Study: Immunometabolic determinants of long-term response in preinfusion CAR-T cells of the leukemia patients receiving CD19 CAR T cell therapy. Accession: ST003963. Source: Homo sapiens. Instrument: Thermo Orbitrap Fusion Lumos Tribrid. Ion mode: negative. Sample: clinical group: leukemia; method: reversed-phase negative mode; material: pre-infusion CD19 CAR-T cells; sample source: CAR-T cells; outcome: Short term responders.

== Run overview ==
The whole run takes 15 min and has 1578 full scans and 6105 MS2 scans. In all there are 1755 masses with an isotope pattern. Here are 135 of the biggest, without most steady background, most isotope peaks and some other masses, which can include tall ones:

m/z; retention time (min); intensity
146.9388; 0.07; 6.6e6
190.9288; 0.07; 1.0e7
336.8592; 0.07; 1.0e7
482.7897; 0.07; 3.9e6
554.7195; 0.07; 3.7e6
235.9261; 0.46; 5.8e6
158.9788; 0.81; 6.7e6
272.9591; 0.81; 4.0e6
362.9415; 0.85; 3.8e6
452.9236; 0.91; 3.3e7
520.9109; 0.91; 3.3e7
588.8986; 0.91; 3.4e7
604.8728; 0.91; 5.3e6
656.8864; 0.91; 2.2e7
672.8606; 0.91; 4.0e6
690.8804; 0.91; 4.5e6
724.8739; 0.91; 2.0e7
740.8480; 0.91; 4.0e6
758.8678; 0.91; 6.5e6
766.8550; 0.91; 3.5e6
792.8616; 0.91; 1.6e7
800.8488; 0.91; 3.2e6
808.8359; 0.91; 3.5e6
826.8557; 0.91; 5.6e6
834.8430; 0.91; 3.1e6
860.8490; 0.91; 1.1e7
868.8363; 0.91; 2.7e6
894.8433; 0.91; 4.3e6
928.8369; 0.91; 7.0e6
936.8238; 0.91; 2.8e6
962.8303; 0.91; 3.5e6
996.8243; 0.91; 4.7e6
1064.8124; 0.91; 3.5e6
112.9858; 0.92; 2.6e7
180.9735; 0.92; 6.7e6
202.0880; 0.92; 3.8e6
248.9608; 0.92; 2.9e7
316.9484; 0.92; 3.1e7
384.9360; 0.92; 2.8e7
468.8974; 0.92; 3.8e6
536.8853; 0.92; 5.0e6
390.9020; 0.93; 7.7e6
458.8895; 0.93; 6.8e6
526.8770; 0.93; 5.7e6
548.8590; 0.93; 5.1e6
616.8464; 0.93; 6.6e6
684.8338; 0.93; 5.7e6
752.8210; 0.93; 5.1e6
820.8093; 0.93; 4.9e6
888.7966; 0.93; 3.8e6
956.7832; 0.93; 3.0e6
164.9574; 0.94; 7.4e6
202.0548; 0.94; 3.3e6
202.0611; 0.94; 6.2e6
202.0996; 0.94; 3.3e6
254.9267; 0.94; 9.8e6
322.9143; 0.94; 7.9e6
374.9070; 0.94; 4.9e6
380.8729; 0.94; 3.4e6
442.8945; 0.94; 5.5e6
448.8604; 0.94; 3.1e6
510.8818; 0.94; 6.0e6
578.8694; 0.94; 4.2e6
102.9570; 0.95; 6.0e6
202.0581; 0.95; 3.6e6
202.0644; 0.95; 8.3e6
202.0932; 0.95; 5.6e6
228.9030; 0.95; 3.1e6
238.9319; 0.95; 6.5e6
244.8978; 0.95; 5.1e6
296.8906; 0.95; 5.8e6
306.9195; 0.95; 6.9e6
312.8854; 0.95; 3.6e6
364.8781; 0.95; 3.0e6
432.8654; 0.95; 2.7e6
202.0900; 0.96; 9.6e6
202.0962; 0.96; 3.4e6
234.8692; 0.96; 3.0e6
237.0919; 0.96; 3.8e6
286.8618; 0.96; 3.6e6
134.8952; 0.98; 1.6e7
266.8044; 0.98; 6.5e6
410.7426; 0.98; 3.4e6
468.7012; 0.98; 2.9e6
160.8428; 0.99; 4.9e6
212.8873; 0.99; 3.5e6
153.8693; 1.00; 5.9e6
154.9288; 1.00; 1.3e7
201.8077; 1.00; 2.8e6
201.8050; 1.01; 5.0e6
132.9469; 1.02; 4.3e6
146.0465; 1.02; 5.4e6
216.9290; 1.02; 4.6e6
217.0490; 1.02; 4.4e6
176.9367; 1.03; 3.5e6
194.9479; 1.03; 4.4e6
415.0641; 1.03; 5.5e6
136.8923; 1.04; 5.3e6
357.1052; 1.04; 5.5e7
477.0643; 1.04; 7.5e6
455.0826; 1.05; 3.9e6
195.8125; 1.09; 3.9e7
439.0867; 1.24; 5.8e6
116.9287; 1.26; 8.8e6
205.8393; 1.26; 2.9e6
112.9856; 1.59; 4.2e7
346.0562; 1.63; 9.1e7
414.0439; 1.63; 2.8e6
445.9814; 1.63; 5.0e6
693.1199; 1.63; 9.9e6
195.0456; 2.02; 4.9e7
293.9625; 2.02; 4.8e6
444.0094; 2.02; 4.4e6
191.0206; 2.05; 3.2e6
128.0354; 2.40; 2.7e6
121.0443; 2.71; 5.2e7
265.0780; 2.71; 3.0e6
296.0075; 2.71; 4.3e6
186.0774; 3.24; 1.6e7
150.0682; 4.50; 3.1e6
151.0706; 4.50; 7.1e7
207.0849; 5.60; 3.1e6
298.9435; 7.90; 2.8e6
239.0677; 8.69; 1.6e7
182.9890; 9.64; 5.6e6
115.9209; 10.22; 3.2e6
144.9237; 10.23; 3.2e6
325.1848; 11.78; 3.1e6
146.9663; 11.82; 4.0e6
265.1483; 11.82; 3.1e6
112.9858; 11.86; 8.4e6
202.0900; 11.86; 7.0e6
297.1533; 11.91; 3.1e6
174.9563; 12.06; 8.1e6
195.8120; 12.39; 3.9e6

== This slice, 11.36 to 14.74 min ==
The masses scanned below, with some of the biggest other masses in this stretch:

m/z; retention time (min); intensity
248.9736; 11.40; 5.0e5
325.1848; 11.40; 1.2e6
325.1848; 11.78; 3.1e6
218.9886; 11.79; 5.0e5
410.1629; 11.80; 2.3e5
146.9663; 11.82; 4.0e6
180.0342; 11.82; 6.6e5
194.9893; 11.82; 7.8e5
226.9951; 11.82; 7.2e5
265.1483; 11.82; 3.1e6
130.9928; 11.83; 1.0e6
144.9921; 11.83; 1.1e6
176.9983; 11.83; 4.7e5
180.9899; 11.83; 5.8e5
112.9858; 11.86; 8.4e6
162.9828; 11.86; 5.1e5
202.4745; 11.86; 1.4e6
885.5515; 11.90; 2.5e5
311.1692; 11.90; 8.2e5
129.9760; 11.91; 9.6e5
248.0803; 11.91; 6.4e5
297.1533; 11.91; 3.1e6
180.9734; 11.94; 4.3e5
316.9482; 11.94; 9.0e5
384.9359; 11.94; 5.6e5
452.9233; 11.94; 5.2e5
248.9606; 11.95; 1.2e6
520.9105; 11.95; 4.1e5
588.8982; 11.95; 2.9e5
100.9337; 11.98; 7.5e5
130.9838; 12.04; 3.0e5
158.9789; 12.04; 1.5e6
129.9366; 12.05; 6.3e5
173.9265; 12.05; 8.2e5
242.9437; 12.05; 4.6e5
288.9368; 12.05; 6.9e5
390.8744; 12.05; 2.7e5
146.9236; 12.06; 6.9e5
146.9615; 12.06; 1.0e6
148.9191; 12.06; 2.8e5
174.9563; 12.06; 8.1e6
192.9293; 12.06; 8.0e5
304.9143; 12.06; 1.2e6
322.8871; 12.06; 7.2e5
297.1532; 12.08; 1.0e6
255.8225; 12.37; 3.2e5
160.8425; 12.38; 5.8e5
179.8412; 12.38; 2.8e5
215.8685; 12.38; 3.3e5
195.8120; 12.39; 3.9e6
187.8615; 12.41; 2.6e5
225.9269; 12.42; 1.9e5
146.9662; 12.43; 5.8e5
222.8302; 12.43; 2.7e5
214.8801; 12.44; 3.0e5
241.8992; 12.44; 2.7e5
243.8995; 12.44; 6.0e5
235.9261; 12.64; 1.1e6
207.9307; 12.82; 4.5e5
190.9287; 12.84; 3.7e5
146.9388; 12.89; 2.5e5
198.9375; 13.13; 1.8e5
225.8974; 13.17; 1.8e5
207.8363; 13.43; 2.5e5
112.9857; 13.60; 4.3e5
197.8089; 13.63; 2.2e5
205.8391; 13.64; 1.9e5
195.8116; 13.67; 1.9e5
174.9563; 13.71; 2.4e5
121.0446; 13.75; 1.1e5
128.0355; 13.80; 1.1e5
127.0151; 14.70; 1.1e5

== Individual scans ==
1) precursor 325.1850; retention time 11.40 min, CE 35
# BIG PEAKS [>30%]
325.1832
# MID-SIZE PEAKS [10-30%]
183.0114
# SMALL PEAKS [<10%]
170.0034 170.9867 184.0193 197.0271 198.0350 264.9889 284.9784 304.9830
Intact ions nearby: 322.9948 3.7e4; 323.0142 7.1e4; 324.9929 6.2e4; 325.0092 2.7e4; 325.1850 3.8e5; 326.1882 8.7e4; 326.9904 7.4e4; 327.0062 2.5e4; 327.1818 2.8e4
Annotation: C18H29O3S-; most likely C18H30O3S as [M-H]-. No structure assigned. Confidence 0.98.
Assigned peaks:
183.0114 = C8H7O3S-
325.1832 = C18H29O3S- precursor
Chance of each structure for C18H30O3S [M-H]-:
4-dodecan-3-ylbenzenesulfonic acid, CCCCCCCCCC(CC)c1ccc(S(=O)(=O)O)cc1, p=17%
4-dodecan-6-ylbenzenesulfonic acid, CCCCCCC(CCCCC)c1ccc(S(=O)(=O)O)cc1, p=12%
4-dodecan-2-ylbenzenesulfonic acid, CCCCCCCCCCC(C)c1ccc(S(=O)(=O)O)cc1, p=6%
Dodecylbenzenesulfonic acid, CCCCCCCCCCCCc1ccc(S(=O)(=O)O)cc1, p=5%
something else, p=60%

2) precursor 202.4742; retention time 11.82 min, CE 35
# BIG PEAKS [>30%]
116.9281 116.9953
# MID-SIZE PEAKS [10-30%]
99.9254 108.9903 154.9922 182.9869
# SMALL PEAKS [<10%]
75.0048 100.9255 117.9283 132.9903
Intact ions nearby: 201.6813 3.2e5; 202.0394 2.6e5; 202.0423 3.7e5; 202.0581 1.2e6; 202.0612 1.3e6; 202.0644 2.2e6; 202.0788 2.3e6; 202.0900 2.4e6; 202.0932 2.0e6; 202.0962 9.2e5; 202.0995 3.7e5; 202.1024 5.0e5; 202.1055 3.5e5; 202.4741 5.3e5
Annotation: Reads as multiply charged ion. This ion alone may not settle the call. Confidence 0.90. The spectrum may be mixed.

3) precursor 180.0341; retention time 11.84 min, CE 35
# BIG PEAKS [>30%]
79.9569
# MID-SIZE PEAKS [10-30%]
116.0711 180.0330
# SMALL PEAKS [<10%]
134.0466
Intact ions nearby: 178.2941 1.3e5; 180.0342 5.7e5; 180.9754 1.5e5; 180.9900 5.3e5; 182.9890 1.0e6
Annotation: C5H10NO4S-; most likely C5H11NO4S as [M-H]-. No structure assigned. Confidence 0.99.
Assigned peaks:
116.0711 = C5H10NO2- (O2S lost)
180.0330 = C5H10NO4S- precursor
Chance of each structure for C5H11NO4S [M-H]-:
CC(C)C(N)C(=O)S(=O)(=O)O (in silico), p=14%
diethylamino(oxo)methanesulfonic acid, CCN(CC)C(=O)S(=O)(=O)O, p=13%
Acamprosate, CC(=O)NCCCS(=O)(=O)O, p=4%
something else, p=69%

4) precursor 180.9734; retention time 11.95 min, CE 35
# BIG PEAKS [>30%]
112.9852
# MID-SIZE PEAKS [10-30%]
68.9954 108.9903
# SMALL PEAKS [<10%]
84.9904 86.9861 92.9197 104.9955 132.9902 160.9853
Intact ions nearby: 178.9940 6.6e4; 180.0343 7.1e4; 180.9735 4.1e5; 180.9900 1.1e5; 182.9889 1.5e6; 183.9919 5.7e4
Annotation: [M-H+HCOONa]- of C2HF3O2, probably Trifluoroacetic acid, O=C(O)C(F)(F)F. This ion alone may not settle the call. Confidence 0.77.
Assigned peaks:
68.9954 = CF3-
112.9852 = C2F3O2- (CHNaO2 lost)

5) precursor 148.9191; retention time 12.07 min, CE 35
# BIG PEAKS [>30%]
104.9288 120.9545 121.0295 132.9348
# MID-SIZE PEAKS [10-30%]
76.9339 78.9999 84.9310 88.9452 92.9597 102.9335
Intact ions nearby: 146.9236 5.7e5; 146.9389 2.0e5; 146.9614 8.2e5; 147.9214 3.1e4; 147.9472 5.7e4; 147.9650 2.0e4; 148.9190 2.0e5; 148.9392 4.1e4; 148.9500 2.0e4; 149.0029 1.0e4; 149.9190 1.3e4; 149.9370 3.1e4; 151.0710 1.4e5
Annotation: Reads as inorganic or metal-containing ion. Confidence 0.80.

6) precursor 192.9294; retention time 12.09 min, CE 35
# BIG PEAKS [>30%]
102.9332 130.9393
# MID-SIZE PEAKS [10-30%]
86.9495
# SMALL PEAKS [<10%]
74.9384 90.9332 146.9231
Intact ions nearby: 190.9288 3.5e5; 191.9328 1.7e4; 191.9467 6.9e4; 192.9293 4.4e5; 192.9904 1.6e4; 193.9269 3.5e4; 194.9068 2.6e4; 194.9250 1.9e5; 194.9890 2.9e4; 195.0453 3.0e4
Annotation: Reads as inorganic or metal-containing ion. Confidence 0.80.

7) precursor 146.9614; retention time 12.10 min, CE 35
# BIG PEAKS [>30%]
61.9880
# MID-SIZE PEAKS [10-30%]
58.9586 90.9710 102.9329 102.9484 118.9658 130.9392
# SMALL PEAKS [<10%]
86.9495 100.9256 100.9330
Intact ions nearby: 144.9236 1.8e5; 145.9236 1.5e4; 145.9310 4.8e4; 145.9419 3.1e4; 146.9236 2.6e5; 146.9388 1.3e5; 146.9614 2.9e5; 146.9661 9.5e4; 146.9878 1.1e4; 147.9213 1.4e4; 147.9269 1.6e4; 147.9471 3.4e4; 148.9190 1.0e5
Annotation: Reads as inorganic or metal-containing ion. Confidence 0.80. The spectrum may be mixed.

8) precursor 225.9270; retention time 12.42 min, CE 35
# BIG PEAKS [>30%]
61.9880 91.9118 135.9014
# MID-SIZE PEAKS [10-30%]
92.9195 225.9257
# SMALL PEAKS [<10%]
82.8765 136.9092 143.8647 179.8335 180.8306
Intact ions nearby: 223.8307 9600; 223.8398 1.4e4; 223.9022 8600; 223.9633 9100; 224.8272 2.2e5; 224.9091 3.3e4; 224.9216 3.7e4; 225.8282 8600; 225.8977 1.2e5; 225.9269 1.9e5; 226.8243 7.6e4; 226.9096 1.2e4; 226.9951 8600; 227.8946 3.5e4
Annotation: Reads as inorganic or metal-containing ion. Confidence 0.65.

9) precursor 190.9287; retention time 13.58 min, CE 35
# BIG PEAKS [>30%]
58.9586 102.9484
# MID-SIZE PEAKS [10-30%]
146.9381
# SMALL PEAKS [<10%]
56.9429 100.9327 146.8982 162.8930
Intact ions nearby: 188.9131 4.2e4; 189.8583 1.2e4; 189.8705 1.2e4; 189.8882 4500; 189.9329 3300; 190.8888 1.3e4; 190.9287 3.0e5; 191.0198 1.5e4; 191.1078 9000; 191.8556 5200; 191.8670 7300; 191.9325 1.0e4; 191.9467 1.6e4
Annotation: Reads as inorganic or metal-containing ion. Confidence 0.80.

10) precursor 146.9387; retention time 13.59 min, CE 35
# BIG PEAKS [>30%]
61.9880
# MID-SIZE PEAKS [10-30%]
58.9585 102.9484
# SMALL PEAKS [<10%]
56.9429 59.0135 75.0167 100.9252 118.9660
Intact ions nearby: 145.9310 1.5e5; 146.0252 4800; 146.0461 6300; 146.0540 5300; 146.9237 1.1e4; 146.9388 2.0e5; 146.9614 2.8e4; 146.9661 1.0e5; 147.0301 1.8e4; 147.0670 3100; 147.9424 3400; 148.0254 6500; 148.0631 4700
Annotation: Reads as inorganic or metal-containing ion. A better scan would help confirm this. Confidence 0.78.

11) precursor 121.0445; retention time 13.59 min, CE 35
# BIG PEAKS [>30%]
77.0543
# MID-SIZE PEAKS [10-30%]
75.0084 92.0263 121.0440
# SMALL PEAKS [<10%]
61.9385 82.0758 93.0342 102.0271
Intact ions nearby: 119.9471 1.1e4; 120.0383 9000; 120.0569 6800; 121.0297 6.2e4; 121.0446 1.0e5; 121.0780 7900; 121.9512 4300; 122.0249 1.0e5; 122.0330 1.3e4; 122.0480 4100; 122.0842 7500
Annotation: Precursor loses CO2 to 77.0543.

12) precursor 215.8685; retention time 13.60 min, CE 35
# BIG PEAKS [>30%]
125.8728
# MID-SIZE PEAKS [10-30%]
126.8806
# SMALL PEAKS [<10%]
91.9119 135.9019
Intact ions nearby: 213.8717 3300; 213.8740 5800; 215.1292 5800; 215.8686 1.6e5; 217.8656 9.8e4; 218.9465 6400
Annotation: Reads as inorganic or metal-containing ion. Confidence 0.80.

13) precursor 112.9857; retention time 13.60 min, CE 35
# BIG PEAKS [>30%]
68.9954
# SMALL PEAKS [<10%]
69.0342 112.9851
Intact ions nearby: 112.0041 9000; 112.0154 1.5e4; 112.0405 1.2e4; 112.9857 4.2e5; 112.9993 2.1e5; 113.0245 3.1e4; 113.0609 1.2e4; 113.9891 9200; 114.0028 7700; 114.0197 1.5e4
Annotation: [M-H]- of C2HF3O2, probably Trifluoroacetic acid, O=C(O)C(F)(F)F. A better scan would help confirm this. Confidence 0.77.
Assigned peaks:
68.9954 = CF3- (CO2 lost)
112.9851 = C2F3O2- precursor
Chance of each structure for C2HF3O2 [M-H]-:
Trifluoroacetic acid, O=C(O)C(F)(F)F, p=77%
something else, p=23%

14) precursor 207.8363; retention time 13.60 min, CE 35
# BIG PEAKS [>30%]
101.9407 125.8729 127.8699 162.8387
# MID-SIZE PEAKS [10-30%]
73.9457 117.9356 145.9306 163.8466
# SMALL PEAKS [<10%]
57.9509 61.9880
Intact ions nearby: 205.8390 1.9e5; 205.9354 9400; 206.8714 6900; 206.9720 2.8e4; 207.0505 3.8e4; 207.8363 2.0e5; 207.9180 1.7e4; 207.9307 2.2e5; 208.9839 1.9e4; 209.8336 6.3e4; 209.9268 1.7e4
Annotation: Reads as inorganic or metal-containing ion. Confidence 0.80. The spectrum may be mixed.

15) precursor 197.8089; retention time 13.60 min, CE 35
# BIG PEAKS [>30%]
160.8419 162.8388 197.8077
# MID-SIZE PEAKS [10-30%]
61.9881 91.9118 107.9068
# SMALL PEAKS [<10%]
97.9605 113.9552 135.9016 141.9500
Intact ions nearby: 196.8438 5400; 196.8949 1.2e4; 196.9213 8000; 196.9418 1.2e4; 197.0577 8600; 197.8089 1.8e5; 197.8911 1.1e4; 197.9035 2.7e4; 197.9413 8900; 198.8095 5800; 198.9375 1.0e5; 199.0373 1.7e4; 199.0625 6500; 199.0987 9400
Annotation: Reads as inorganic or metal-containing ion. Confidence 0.80.

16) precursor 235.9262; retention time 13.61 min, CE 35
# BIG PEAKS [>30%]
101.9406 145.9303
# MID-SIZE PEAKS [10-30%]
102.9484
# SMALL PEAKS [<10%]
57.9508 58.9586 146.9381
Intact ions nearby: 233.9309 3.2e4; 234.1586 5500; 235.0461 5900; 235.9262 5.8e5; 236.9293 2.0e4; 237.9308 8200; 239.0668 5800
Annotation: Reads as inorganic or metal-containing ion. Confidence 0.80.

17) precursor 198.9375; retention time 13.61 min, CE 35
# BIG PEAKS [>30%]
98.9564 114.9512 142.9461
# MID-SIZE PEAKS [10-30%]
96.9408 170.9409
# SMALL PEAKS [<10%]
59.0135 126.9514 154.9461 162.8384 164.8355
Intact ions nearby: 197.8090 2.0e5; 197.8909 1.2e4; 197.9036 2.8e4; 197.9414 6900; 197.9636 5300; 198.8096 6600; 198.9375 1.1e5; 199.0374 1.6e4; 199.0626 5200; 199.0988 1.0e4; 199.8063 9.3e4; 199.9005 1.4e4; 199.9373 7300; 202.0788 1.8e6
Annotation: Reads as inorganic or metal-containing ion. Confidence 0.80.

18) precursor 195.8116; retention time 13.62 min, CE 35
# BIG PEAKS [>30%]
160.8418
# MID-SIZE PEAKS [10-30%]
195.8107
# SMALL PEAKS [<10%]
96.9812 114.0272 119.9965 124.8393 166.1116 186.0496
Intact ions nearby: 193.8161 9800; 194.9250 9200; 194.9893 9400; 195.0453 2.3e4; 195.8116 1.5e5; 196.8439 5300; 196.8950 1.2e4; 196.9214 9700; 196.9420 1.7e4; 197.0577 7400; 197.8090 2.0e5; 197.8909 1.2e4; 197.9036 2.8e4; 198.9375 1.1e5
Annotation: Reads as inorganic or metal-containing ion. Confidence 0.65.

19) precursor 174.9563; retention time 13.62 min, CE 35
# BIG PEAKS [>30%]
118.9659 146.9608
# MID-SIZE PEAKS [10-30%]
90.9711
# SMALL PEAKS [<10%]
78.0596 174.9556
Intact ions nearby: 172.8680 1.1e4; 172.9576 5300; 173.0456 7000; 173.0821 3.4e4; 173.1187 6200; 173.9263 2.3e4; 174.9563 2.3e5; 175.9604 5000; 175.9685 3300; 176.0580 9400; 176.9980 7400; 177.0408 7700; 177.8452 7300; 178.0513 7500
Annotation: Likely calcium adduct ion: CaC3H3O6-. Confidence 0.89.

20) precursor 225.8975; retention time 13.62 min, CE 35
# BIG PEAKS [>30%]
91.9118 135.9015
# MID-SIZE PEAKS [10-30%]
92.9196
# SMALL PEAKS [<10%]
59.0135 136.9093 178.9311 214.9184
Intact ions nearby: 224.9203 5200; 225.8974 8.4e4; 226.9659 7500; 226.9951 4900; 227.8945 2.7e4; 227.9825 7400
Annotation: Reads as inorganic or metal-containing ion. Confidence 0.80.

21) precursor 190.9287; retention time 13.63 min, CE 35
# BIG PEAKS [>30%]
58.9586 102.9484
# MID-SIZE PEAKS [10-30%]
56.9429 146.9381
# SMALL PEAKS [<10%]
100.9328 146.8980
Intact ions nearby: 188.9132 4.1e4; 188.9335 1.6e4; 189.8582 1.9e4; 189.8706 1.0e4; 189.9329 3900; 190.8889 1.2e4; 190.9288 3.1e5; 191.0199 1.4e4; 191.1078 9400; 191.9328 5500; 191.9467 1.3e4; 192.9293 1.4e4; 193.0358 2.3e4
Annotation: Reads as inorganic or metal-containing ion. Confidence 0.80.

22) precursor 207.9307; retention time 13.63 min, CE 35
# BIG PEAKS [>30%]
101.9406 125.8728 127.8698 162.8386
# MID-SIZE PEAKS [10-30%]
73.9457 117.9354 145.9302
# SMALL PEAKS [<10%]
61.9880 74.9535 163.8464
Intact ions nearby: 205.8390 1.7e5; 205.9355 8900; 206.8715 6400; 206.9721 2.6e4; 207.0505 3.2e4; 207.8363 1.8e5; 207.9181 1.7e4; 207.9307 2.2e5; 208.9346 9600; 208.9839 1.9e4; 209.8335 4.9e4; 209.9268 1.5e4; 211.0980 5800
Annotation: Reads as inorganic or metal-containing ion. Confidence 0.80.

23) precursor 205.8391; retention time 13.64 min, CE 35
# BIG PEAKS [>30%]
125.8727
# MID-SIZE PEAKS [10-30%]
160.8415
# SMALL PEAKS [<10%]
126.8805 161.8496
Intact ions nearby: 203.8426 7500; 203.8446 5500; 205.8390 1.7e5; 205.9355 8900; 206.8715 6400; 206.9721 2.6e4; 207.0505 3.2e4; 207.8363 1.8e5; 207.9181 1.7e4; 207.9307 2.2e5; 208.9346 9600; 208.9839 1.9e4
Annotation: Reads as inorganic or metal-containing ion. Confidence 0.80.

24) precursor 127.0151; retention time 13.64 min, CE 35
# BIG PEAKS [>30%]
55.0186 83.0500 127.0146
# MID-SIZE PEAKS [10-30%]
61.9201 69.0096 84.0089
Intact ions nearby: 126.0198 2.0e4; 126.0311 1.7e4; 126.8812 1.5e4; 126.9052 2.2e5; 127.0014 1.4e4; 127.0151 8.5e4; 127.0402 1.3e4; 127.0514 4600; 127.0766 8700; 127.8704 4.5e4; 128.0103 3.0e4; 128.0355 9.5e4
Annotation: C4H3N2O3-; most likely C4H4N2O3 as [M-H]-. No structure assigned. Confidence 0.78. The spectrum may be mixed.
Assigned peaks:
55.0186 = C3H3O- (CN2O2 lost)
69.0096 = C2HN2O- (C2H2O2 lost)
84.0089 = C3H2NO2- (HNCO lost)
127.0146 = C4H3N2O3- precursor
Chance of each structure for C4H4N2O3 [M-H]-:
4-oxo-1,3-oxazole-2-carboxamide, NC(=O)C1=NC(=O)CO1, p=14%
piperazine-2,3,5-trione, O=C1CNC(=O)C(=O)N1, p=9%
6-hydroxy-1,6-dihydropyrimidine-2,5-dione, O=C1N=CC(=O)C(O)N1, p=3%
something else, p=74%

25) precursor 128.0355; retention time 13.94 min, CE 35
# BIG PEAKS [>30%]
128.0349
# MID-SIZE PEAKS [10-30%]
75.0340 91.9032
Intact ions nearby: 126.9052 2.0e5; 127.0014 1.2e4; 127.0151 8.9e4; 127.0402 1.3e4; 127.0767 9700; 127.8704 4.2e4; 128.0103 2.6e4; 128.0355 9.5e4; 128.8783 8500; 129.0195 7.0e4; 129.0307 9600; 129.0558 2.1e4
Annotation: Tentative composition C5H6NO3-. A better scan would help confirm this.

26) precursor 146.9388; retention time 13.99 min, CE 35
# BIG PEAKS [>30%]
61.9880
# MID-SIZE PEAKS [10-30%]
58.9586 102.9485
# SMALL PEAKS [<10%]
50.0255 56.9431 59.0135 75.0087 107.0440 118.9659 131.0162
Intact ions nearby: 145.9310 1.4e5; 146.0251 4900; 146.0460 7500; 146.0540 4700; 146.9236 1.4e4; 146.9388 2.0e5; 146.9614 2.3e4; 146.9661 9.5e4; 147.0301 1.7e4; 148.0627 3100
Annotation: Reads as inorganic or metal-containing ion. A better scan would help confirm this. Confidence 0.78.

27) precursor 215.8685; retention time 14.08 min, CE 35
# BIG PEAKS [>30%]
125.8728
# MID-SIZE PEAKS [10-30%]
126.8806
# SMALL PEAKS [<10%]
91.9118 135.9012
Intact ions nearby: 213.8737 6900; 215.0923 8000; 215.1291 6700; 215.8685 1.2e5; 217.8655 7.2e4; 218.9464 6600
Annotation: Reads as inorganic or metal-containing ion. Confidence 0.80.

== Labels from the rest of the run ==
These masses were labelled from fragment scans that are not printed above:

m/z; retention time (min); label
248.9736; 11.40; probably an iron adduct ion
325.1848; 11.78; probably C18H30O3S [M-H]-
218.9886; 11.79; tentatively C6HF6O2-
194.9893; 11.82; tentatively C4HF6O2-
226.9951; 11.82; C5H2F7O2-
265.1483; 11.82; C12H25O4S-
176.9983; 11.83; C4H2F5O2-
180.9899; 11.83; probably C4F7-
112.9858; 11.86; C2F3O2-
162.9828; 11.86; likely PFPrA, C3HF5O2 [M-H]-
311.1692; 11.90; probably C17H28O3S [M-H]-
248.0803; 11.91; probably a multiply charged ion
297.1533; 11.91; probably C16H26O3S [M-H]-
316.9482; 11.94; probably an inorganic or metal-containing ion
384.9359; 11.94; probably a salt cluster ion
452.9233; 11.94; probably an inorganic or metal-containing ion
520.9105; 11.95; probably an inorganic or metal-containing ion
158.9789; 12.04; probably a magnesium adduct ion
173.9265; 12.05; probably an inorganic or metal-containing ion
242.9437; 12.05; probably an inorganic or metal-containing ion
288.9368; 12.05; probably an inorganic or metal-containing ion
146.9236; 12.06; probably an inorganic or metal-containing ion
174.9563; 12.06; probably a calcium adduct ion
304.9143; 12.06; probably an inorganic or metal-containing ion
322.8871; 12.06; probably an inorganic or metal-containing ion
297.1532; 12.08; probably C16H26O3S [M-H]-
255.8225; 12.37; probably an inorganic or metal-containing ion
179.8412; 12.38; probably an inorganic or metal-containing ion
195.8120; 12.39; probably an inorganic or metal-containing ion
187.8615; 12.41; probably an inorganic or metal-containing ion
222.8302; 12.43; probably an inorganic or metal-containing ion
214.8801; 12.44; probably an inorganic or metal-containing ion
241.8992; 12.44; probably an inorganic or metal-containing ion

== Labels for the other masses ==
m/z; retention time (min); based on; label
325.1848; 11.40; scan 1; probably C18H30O3S [M-H]-
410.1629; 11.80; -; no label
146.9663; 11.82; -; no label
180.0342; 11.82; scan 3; probably C5H11NO4S [M-H]-
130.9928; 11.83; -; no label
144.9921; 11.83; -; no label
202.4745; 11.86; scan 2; probably a multiply charged ion
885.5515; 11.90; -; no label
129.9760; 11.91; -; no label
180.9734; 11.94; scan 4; likely Trifluoroacetic acid, C2HF3O2 [M-H+HCOONa]-, usually a lab contaminant
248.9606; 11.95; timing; probably [2M+Na-2H]- of the molecule that gives 180.9734 (likely Trifluoroacetic acid), usually a lab contaminant
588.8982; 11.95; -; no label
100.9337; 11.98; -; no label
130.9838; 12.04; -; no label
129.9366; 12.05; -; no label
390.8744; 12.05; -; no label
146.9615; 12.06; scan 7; probably an inorganic or metal-containing ion
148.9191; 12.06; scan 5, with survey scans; probably an isotope peak of 146.9236
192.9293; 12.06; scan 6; probably an inorganic or metal-containing ion
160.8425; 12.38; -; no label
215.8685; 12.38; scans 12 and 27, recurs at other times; probably an inorganic or metal-containing ion (perhaps background, or a peak's tail)
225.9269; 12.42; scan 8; probably an inorganic or metal-containing ion
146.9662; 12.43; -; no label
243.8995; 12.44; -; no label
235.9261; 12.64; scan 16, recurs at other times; probably an inorganic or metal-containing ion (perhaps background, or a peak's tail)
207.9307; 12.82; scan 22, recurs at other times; probably an inorganic or metal-containing ion (perhaps background, or a peak's tail)
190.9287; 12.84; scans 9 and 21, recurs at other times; probably an inorganic or metal-containing ion (perhaps background, or a peak's tail)
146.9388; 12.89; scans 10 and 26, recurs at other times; probably an inorganic or metal-containing ion (perhaps background, or a peak's tail)
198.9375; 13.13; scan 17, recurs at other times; probably an inorganic or metal-containing ion (perhaps background, or a peak's tail)
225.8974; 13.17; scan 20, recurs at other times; probably an inorganic or metal-containing ion (perhaps background, or a peak's tail)
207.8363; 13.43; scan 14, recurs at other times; probably an inorganic or metal-containing ion (perhaps background, or a peak's tail)
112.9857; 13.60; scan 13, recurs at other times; likely Trifluoroacetic acid, C2HF3O2 [M-H]-, usually a lab contaminant (perhaps background, or a peak's tail)
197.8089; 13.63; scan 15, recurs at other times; probably an inorganic or metal-containing ion (perhaps background, or a peak's tail)
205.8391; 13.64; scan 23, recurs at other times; probably an inorganic or metal-containing ion (perhaps background, or a peak's tail)
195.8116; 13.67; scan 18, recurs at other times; probably an inorganic or metal-containing ion (perhaps background, or a peak's tail)
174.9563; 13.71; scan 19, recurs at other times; probably a calcium adduct ion (perhaps background, or a peak's tail)
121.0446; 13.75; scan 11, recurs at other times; no label (perhaps background, or a peak's tail)
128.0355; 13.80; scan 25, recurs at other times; tentatively C5H6NO3- (perhaps background, or a peak's tail)
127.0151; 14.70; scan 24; probably C4H4N2O3 [M-H]- (the spectrum may be mixed)

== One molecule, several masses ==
- At 11.94 min, 2 masses probably come from one molecule, likely Trifluoroacetic acid (C2HF3O2), usually a lab contaminant: 180.9734 [M-H+HCOONa]- and 248.9606 [2M+Na-2H]-.